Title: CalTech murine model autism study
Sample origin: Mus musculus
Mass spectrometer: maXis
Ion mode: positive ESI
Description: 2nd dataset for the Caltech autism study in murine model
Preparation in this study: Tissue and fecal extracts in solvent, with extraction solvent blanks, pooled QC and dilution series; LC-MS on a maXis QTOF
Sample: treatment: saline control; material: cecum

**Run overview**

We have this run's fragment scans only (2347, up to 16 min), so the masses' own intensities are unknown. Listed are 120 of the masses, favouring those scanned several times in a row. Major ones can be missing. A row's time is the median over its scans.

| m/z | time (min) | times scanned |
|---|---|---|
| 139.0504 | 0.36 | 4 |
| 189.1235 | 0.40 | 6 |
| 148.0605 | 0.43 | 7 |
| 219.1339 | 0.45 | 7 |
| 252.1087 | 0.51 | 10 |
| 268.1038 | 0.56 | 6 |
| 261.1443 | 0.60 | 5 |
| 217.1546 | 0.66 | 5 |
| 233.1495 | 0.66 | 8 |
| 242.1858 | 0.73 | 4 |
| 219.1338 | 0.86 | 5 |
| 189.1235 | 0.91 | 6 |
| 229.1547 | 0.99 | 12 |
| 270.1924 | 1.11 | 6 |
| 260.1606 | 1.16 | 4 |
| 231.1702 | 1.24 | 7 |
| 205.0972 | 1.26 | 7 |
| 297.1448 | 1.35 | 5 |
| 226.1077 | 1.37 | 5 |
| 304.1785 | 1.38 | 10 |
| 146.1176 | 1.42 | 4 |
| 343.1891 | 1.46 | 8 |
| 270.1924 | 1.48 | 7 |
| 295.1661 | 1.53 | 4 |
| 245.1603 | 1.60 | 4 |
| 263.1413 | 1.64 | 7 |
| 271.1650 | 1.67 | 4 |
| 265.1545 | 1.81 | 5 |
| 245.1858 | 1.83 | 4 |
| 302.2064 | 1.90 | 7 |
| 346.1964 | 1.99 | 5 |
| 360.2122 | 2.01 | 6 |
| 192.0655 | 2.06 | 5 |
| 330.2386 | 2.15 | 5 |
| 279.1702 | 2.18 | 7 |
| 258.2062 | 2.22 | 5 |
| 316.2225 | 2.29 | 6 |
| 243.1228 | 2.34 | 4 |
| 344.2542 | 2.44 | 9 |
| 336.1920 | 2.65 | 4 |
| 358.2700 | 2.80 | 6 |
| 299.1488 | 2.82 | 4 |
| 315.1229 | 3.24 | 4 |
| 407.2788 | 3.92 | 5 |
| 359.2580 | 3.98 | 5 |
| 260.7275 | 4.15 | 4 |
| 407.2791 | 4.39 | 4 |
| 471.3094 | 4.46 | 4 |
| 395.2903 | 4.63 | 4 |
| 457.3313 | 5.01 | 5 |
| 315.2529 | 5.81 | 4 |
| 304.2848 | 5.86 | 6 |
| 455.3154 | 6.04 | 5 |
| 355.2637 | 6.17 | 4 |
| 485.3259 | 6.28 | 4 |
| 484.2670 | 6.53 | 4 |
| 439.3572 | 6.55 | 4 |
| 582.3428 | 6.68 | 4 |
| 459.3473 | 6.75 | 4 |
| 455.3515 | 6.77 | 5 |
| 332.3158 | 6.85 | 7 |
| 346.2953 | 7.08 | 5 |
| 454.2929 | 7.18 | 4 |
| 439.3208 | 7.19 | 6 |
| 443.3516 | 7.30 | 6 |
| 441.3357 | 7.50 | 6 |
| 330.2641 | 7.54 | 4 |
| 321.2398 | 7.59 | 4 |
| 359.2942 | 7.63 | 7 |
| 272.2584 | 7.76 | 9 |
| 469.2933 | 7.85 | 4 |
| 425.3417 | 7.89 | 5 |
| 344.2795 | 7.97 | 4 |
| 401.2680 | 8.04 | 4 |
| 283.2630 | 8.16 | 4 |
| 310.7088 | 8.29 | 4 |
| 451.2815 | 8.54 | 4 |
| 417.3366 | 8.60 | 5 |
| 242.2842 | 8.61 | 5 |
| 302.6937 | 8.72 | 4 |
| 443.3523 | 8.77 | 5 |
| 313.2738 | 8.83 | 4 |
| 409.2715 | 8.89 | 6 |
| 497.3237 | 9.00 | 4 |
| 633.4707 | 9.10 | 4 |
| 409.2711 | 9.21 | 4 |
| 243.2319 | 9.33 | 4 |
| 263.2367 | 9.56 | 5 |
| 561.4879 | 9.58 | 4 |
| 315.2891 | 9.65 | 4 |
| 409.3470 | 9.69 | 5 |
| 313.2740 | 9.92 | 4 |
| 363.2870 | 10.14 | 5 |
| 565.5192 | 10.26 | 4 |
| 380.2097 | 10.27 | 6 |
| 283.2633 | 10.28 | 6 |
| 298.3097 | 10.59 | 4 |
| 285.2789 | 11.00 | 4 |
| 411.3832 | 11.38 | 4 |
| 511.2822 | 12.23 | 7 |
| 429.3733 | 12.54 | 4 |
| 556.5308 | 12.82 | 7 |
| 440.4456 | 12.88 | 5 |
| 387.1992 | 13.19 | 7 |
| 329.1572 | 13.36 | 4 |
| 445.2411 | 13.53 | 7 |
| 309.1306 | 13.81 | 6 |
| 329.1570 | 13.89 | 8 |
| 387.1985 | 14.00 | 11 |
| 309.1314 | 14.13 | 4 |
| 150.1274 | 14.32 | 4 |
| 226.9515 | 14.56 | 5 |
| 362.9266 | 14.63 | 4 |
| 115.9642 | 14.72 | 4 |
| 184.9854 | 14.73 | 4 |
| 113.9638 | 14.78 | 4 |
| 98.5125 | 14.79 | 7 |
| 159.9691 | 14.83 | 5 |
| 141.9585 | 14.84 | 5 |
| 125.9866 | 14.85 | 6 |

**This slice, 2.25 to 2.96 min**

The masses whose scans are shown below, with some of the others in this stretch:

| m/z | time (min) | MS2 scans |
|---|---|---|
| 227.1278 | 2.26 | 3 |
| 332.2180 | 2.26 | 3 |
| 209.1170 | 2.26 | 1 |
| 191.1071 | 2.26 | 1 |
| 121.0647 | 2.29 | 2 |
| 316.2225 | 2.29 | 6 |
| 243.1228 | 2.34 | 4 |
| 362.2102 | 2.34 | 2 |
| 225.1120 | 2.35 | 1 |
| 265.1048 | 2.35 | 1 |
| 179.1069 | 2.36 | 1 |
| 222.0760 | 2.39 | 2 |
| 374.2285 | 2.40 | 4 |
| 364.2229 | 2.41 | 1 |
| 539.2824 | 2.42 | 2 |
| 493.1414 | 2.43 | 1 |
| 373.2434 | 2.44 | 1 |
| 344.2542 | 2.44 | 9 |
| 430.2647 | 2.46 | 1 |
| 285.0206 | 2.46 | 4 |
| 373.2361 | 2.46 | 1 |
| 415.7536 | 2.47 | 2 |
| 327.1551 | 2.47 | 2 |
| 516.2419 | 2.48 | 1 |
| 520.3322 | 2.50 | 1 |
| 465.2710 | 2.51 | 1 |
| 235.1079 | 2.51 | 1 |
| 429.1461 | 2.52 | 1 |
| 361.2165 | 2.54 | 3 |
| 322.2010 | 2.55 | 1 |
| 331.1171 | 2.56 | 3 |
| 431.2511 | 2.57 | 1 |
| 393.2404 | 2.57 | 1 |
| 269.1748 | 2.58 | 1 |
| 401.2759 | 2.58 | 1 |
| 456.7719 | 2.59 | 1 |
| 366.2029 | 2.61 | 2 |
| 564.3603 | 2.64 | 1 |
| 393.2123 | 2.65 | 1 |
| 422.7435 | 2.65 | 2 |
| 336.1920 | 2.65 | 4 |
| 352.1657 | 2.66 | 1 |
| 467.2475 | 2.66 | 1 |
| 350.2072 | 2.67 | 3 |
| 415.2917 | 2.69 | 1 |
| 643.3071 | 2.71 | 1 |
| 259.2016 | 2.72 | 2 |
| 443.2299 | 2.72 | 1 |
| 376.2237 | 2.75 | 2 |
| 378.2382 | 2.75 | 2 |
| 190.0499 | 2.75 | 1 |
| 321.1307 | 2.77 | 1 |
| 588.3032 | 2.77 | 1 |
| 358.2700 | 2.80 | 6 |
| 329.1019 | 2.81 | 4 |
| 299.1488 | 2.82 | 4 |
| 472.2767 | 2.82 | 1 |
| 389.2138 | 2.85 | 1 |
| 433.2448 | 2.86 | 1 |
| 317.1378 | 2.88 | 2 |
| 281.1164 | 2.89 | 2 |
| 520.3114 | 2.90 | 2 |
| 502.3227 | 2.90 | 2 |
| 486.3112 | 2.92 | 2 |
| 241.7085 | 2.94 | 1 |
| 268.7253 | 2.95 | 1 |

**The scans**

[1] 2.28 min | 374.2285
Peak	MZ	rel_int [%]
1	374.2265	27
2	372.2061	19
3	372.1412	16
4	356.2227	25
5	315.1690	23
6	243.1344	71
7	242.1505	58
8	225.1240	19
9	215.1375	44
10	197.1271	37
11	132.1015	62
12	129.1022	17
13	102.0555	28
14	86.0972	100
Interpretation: Likely formula C17H31N3O6 ([M+H]+, ion C17H32N3O6+).
Peak formulas, by exact mass: 86.0972: C5H12N+; 102.0555: C4H8NO2+; 129.1022: C6H13N2O+; 132.1015: C6H14NO2+; 225.1240: C11H17N2O3+; 242.1505: C11H20N3O3+; 243.1344: C11H19N2O4+; 374.2265: precursor
Structure candidates for C17H31N3O6 [M+H]+, most likely first: Glu-Ile-Leu, CCC(C)C(NC(=O)C(N)CCC(=O)O)C(=O)NC(CC(C)C)C(=O)O, p=12%; Ile-Glu-Ile, CCC(C)C(N)C(=O)NC(CCC(=O)O)C(=O)NC(C(=O)O)C(C)CC, p=12%; Glu-Leu-Ile, CCC(C)C(NC(=O)C(CC(C)C)NC(=O)C(N)CCC(=O)O)C(=O)O, p=7%; Leu-Glu-Leu, CC(C)CC(N)C(=O)NC(CCC(=O)O)C(=O)NC(CC(C)C)C(=O)O, p=5%; other, p=64%

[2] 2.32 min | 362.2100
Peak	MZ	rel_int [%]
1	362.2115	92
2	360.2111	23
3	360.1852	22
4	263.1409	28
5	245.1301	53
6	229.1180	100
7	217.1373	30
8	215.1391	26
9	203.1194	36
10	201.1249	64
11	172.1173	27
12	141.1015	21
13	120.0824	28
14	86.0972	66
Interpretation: Unassigned.

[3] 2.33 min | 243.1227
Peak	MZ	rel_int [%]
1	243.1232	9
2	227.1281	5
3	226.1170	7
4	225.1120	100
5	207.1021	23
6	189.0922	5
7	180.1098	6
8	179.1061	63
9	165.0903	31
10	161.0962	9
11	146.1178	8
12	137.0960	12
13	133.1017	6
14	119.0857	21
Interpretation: Likely formula C12H18O5 ([M+H]+, ion C12H19O5+).
Peak formulas, by exact mass: 119.0857: C9H11+; 133.1017: C10H13+; 137.0960: C9H13O+; 161.0962: C11H13O+; 165.0903: C10H13O2+; 179.1061: C11H15O2+; 207.1021: C12H15O3+; 225.1120: C12H17O4+; 243.1232: precursor
Structure candidates for C12H18O5 [M+H]+, most likely first: O=C(O)CCC12CCCCC1(O)OC(=O)CC2, p=10%; O=C(O)CCC1(CCC(=O)O)CCCCC1=O, p=9%; O=C(O)CCCCC1C(=O)CCC1CC(=O)O (in silico), p=7%; CC1CCC(CC(=O)O)C(CCC(=O)O)C1=O, p=5%; 3-[3-(2-carboxyethyl)-2-oxocyclohexyl]propanoic acid, O=C(O)CCC1CCCC(CCC(=O)O)C1=O, p=4%; other, p=65%

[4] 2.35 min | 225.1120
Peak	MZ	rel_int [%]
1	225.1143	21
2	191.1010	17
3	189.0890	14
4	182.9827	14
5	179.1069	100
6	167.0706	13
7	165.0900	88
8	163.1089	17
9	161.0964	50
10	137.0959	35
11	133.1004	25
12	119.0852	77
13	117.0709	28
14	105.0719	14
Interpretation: Appears at about the same time as scan 3, and together they fit one molecule, C12H18O5, as [M+H]+ there and [M+H-H2O]+ here. That would make the ion C12H17O4+.
Peak formulas, by exact mass: 119.0852: C9H11+; 133.1004: C10H13+; 137.0959: C9H13O+; 161.0964: C11H13O+; 165.0900: C10H13O2+; 167.0706: C9H11O3+; 179.1069: C11H15O2+; 225.1143: precursor

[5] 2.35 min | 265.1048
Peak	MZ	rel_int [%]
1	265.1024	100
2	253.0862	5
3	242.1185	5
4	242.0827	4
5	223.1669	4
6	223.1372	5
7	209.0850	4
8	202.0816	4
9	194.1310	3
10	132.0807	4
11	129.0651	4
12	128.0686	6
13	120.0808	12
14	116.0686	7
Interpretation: Elutes with scan 3, and together they fit one molecule, C12H18O5, as [M+H]+ there and [M+Na]+ here. From this scan alone: By mass alone: 132.0807 C9H10N+, 120.0808 C8H10N+.

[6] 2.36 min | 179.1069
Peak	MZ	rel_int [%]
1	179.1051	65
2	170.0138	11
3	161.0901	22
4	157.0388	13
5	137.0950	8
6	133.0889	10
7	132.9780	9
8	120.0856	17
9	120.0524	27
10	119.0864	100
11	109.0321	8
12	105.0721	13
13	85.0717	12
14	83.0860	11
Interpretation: Ion formula probably C11H15O2+.

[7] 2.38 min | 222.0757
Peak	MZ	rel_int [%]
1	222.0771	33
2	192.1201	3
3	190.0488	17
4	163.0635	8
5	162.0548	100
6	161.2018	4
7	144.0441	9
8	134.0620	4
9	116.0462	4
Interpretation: Likely formula C11H11NO4 ([M+H]+, ion C11H12NO4+). This scan alone may not settle the call.
Peak formulas, by exact mass: 144.0441: C9H6NO+; 162.0548: C9H8NO2+; 222.0771: precursor
Structure candidates for C11H11NO4 [M+H]+, most likely first: Methyl 5-hydroxyoxindole-3-acetate, COC(=O)CC1C(=O)Nc2ccc(O)cc21, p=10%; other, p=90%

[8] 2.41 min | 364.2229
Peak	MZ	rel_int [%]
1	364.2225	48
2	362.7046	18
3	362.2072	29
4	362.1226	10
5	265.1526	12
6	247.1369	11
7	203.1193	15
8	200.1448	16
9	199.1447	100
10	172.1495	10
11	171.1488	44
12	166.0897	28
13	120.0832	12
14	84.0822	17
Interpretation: Likely formula C19H29N3O4 ([M+H]+, ion C19H30N3O4+).

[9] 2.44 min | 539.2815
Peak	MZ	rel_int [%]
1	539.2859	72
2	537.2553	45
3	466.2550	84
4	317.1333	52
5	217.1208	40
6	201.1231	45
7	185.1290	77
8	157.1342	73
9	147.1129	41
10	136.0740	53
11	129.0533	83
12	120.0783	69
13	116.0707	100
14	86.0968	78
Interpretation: By mass alone: 147.1129 C6H15N2O2+, 116.0707 C5H10NO2+, 86.0968 C5H12N+.

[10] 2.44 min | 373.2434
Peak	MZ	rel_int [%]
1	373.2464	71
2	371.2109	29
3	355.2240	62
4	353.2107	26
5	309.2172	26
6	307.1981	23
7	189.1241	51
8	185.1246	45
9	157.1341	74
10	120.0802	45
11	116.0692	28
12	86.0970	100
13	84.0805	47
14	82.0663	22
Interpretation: Likely formula C17H32N4O5 ([M+H]+, ion C17H33N4O5+). This scan alone may not settle the call.
Peak formulas, by exact mass: 84.0805: C5H10N+; 86.0970: C5H12N+; 120.0802: C8H10N+; 157.1341: C8H17N2O+; 189.1241: C8H17N2O3+; 307.1981: C12H27N4O5+; 373.2464: precursor

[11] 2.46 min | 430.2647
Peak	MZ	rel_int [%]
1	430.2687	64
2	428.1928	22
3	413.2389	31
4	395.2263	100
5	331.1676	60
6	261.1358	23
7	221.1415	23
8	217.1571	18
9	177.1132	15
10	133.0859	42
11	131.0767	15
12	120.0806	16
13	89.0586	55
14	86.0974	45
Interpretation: Neutral losses: NH3 to 413.2389. By mass alone: 133.0859 C6H13O3+, 120.0806 C8H10N+.

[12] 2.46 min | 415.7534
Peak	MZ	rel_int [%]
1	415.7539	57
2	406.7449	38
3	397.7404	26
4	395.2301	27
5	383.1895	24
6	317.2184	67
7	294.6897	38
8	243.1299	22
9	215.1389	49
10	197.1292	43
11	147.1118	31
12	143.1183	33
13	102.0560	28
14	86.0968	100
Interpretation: By mass alone: 143.1183 C7H15N2O+, 86.0968 C5H12N+.

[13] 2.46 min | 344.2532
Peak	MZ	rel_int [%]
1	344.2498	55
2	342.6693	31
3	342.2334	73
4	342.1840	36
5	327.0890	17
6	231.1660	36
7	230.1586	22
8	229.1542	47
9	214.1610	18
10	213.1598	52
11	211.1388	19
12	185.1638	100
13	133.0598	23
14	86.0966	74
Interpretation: By mass alone: 86.0966 C5H12N+.

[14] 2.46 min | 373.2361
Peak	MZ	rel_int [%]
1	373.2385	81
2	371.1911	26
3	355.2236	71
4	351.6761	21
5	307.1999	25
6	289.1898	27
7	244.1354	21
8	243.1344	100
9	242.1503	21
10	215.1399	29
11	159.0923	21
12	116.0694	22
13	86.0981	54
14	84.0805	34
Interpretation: By mass alone: 84.0805 C5H10N+.

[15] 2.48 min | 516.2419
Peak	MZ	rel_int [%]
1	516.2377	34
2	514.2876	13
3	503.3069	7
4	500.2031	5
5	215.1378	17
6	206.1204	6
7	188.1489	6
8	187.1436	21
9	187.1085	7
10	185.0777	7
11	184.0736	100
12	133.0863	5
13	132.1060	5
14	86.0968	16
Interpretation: By mass alone: 133.0863 C6H13O3+, 86.0968 C5H12N+.

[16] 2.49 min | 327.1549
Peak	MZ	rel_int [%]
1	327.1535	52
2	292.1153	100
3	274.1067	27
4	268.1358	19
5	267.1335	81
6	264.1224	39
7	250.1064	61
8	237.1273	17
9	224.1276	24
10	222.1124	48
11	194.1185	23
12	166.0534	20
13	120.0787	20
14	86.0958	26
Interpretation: Ion formula probably C15H23N2O6+.
Peak formulas, by exact mass: 86.0958: C5H12N+; 166.0534: C11H6N2+•; 194.1185: C11H16NO2+; 222.1124: C12H16NO3+; 224.1276: C12H18NO3+; 250.1064: C13H16NO4+; 264.1224: C14H18NO4+; 267.1335: C13H19N2O4+; 274.1067: C15H16NO4+; 327.1535: precursor

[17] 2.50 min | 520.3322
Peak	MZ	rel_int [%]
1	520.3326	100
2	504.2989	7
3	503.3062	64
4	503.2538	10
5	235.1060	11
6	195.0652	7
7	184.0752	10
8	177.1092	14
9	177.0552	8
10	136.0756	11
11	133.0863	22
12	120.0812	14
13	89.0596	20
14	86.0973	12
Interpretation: Ion formula probably C22H50NO12+.
Peak formulas, by exact mass: 89.0596: C4H9O2+; 133.0863: C6H13O3+; 177.0552: C10H9O3+; 184.0752: C12H10NO+; 195.0652: C10H11O4+; 503.3062: C22H47O12+; 520.3326: precursor

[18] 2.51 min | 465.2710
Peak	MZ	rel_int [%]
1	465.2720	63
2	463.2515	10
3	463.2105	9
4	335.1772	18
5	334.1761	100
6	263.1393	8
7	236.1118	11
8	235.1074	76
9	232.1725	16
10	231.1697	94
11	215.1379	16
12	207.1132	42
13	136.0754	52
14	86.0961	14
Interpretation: Likely formula C23H36N4O6 ([M+H]+, ion C23H37N4O6+).
Peak formulas, by exact mass: 86.0961: C5H12N+; 136.0754: C8H10NO+; 207.1132: C11H15N2O2+; 231.1697: C11H23N2O3+; 235.1074: C12H15N2O3+; 263.1393: C14H19N2O3+; 334.1761: C17H24N3O4+; 465.2720: precursor

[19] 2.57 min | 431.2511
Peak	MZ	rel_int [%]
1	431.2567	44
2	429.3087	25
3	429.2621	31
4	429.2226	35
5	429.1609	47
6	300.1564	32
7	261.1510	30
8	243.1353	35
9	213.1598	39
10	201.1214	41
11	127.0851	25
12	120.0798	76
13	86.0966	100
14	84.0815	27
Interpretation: By mass alone: 86.0966 C5H12N+.

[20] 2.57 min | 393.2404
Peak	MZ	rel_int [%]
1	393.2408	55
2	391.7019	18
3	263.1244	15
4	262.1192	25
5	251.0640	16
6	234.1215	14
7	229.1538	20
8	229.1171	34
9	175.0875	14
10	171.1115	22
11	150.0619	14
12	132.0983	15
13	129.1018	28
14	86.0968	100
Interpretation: By mass alone: 129.1018 C6H13N2O+, 86.0968 C5H12N+.

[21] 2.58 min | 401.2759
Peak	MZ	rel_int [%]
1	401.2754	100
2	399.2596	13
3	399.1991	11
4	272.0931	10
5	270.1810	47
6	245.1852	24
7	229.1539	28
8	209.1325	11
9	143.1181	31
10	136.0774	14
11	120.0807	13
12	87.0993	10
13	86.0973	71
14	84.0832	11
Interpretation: By mass alone: 143.1181 C7H15N2O+, 120.0807 C8H10N+.

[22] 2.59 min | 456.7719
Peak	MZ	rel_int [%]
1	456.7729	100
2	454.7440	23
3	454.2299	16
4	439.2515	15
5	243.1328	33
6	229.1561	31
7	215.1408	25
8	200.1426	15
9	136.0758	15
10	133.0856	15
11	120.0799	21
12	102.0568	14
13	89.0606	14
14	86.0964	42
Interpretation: By mass alone: 136.0758 C8H10NO+, 133.0856 C6H13O3+, 86.0964 C5H12N+.

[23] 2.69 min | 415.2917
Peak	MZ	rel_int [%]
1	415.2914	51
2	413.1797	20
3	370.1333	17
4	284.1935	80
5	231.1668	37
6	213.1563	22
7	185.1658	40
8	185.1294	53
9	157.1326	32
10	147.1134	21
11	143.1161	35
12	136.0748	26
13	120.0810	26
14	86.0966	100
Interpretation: By mass alone: 120.0810 C8H10N+, 86.0966 C5H12N+.

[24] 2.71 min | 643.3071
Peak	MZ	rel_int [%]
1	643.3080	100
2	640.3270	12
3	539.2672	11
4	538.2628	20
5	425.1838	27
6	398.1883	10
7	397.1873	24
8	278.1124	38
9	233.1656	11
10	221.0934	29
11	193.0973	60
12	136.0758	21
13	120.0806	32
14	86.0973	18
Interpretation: Ion formula C31H43N6O9+; adduct and structure open.
Peak formulas, by exact mass: 86.0973: C5H12N+; 120.0806: C8H10N+; 136.0758: C8H10NO+; 193.0973: C10H13N2O2+; 233.1656: C14H21N2O+; 278.1124: C11H14N6O3+•; 397.1873: C21H25N4O4+; 425.1838: C24H27NO6+•; 538.2628: C25H38N4O9+•; 643.3080: precursor

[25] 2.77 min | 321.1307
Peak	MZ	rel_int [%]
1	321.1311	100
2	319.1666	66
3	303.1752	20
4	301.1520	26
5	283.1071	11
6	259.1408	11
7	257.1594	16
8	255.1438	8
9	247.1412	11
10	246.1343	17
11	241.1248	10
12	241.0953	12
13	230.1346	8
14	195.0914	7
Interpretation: Ion formula probably C15H22NaO6+. This ion alone may not settle the call. Much of the strong signal is not assigned to this ion.

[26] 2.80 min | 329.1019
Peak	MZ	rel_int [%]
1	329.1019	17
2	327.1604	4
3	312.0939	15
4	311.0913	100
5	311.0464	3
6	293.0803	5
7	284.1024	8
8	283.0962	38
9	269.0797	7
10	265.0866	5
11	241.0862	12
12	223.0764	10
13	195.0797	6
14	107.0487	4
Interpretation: Likely formula C18H16O6 ([M+H]+, ion C18H17O6+).
Peak formulas, by exact mass: 195.0797: C14H11O+; 241.0862: C15H13O3+; 265.0866: C17H13O3+; 269.0797: C16H13O4+; 283.0962: C17H15O4+; 293.0803: C18H13O4+; 311.0913: C18H15O5+; 329.1019: precursor

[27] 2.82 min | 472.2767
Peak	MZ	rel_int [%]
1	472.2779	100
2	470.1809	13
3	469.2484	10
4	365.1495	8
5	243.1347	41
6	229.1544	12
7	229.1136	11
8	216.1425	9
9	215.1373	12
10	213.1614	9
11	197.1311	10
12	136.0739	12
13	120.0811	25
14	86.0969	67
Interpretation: By mass alone: 120.0811 C8H10N+, 86.0969 C5H12N+.

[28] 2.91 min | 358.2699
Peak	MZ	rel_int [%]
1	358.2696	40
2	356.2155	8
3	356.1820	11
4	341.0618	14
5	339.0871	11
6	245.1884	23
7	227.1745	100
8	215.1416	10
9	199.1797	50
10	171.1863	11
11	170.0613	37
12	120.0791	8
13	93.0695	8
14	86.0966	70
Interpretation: Ion formula probably C18H36N3O4+.
Peak formulas, by exact mass: 86.0966: C5H12N+; 93.0695: C7H9+; 171.1863: C10H23N2+; 199.1797: C11H23N2O+; 227.1745: C12H23N2O2+; 245.1884: C15H23N3+•; 358.2696: precursor
Structure candidates for C18H35N3O4 [M+H]+, most likely first: Leu-leu-leu, CC(C)CC(N)C(=O)NC(CC(C)C)C(=O)NC(CC(C)C)C(=O)O, p=14%; Ile-Ile-Ile, CCC(C)C(N)C(=O)NC(C(=O)NC(C(=O)O)C(C)CC)C(C)CC, p=7%; Ile-Ile-Leu, CCC(C)C(N)C(=O)NC(C(=O)NC(CC(C)C)C(=O)O)C(C)CC, p=5%; Leu-Ile-Ile, CCC(C)C(NC(=O)C(NC(=O)C(N)CC(C)C)C(C)CC)C(=O)O, p=5%; Leu-Leu-Ile, CCC(C)C(NC(=O)C(CC(C)C)NC(=O)C(N)CC(C)C)C(=O)O, p=4%; other, p=65%

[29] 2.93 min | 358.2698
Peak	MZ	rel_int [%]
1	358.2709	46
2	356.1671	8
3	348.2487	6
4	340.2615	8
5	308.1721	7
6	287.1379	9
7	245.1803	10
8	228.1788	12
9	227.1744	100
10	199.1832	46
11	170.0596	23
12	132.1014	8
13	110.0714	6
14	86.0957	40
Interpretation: Likely formula C18H35N3O4 ([M+H]+, ion C18H36N3O4+).
Peak formulas, by exact mass: 86.0957: C5H12N+; 110.0714: C5H8N3+; 132.1014: C6H14NO2+; 170.0596: C11H8NO+; 227.1744: C12H23N2O2+; 358.2709: precursor
Structure candidates for C18H35N3O4 [M+H]+, most likely first: Leu-leu-leu, CC(C)CC(N)C(=O)NC(CC(C)C)C(=O)NC(CC(C)C)C(=O)O, p=9%; Leu-Ile-Ile, CCC(C)C(NC(=O)C(NC(=O)C(N)CC(C)C)C(C)CC)C(=O)O, p=6%; Ile-Ile-Ile, CCC(C)C(N)C(=O)NC(C(=O)NC(C(=O)O)C(C)CC)C(C)CC, p=6%; Ile-Ile-Leu, CCC(C)C(N)C(=O)NC(C(=O)NC(CC(C)C)C(=O)O)C(C)CC, p=5%; Ile-Leu-Leu, CCC(C)C(N)C(=O)NC(CC(C)C)C(=O)NC(CC(C)C)C(=O)O, p=4%; other, p=70%

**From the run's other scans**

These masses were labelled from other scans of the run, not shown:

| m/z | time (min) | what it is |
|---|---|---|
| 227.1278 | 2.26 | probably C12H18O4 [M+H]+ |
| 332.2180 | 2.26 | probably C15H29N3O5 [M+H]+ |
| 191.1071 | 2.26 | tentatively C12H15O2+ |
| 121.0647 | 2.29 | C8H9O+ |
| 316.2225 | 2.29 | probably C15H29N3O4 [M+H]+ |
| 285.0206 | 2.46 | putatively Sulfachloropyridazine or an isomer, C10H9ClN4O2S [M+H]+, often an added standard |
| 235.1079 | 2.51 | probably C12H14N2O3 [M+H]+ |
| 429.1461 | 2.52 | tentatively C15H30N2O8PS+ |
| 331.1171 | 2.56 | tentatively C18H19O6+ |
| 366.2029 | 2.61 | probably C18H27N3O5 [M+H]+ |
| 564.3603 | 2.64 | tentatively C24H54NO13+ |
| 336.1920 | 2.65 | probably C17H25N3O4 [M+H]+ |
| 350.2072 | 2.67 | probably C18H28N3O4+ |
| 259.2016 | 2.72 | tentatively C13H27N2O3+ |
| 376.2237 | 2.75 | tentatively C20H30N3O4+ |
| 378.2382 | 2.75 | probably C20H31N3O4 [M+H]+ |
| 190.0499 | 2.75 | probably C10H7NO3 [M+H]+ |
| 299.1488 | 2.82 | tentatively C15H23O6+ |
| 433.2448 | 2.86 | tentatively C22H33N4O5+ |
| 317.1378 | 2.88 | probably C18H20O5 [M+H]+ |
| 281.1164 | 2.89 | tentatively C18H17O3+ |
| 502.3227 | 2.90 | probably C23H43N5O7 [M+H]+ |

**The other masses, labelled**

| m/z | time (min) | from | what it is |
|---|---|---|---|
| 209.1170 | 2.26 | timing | probably [M+H-H2O]+ of the molecule that gives 227.1278 (C12H18O4) |
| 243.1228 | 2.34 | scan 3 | probably C12H18O5 [M+H]+ |
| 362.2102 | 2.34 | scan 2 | unassigned |
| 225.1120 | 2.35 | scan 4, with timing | probably [M+H-H2O]+ of the molecule that gives 243.1228 (C12H18O5) |
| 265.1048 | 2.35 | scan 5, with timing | probably [M+Na]+ of the molecule that gives 243.1228 (C12H18O5) |
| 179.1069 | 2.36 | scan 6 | tentatively C11H15O2+ |
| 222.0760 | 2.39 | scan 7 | probably C11H11NO4 [M+H]+ |
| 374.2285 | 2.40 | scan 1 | probably C17H31N3O6 [M+H]+ |
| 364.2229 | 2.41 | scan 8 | probably C19H29N3O4 [M+H]+ |
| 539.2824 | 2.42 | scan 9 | unassigned |
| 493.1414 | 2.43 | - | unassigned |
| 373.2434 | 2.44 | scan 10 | probably C17H32N4O5 [M+H]+ |
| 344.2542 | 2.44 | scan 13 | unassigned |
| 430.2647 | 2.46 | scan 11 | unassigned |
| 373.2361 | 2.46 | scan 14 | unassigned |
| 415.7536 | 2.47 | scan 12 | unassigned |
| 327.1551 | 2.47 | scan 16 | tentatively C15H23N2O6+ |
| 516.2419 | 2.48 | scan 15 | unassigned |
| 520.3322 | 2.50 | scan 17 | tentatively C22H50NO12+ |
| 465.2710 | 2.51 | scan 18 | probably C23H36N4O6 [M+H]+ |
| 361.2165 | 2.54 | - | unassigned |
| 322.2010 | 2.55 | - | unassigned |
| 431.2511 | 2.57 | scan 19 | unassigned |
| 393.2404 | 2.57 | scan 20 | unassigned |
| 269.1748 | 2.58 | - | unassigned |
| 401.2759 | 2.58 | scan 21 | unassigned |
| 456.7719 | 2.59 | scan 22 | unassigned |
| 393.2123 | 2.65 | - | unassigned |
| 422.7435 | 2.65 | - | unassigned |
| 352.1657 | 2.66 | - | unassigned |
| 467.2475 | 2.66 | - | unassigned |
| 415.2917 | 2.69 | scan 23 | unassigned |
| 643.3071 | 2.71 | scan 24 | C31H43N6O9+ |
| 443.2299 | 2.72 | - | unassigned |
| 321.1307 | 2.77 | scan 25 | tentatively C15H22NaO6+ (the spectrum may be mixed) |
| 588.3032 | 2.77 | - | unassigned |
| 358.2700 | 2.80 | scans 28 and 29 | probably C18H35N3O4 [M+H]+ |
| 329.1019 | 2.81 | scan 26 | probably C18H16O6 [M+H]+ |
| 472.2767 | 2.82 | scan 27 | unassigned |
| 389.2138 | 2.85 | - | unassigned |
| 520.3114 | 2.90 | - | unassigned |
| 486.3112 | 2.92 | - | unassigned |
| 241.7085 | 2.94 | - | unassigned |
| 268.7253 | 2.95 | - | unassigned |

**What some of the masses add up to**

- At 2.26 min, 2 masses probably come from one molecule, C12H18O4: 227.1278 [M+H]+ and 209.1170 [M+H-H2O]+.
- At 2.34 min, 3 masses probably come from one molecule, C12H18O5: 243.1228 [M+H]+, 265.1048 [M+Na]+ and 225.1120 [M+H-H2O]+.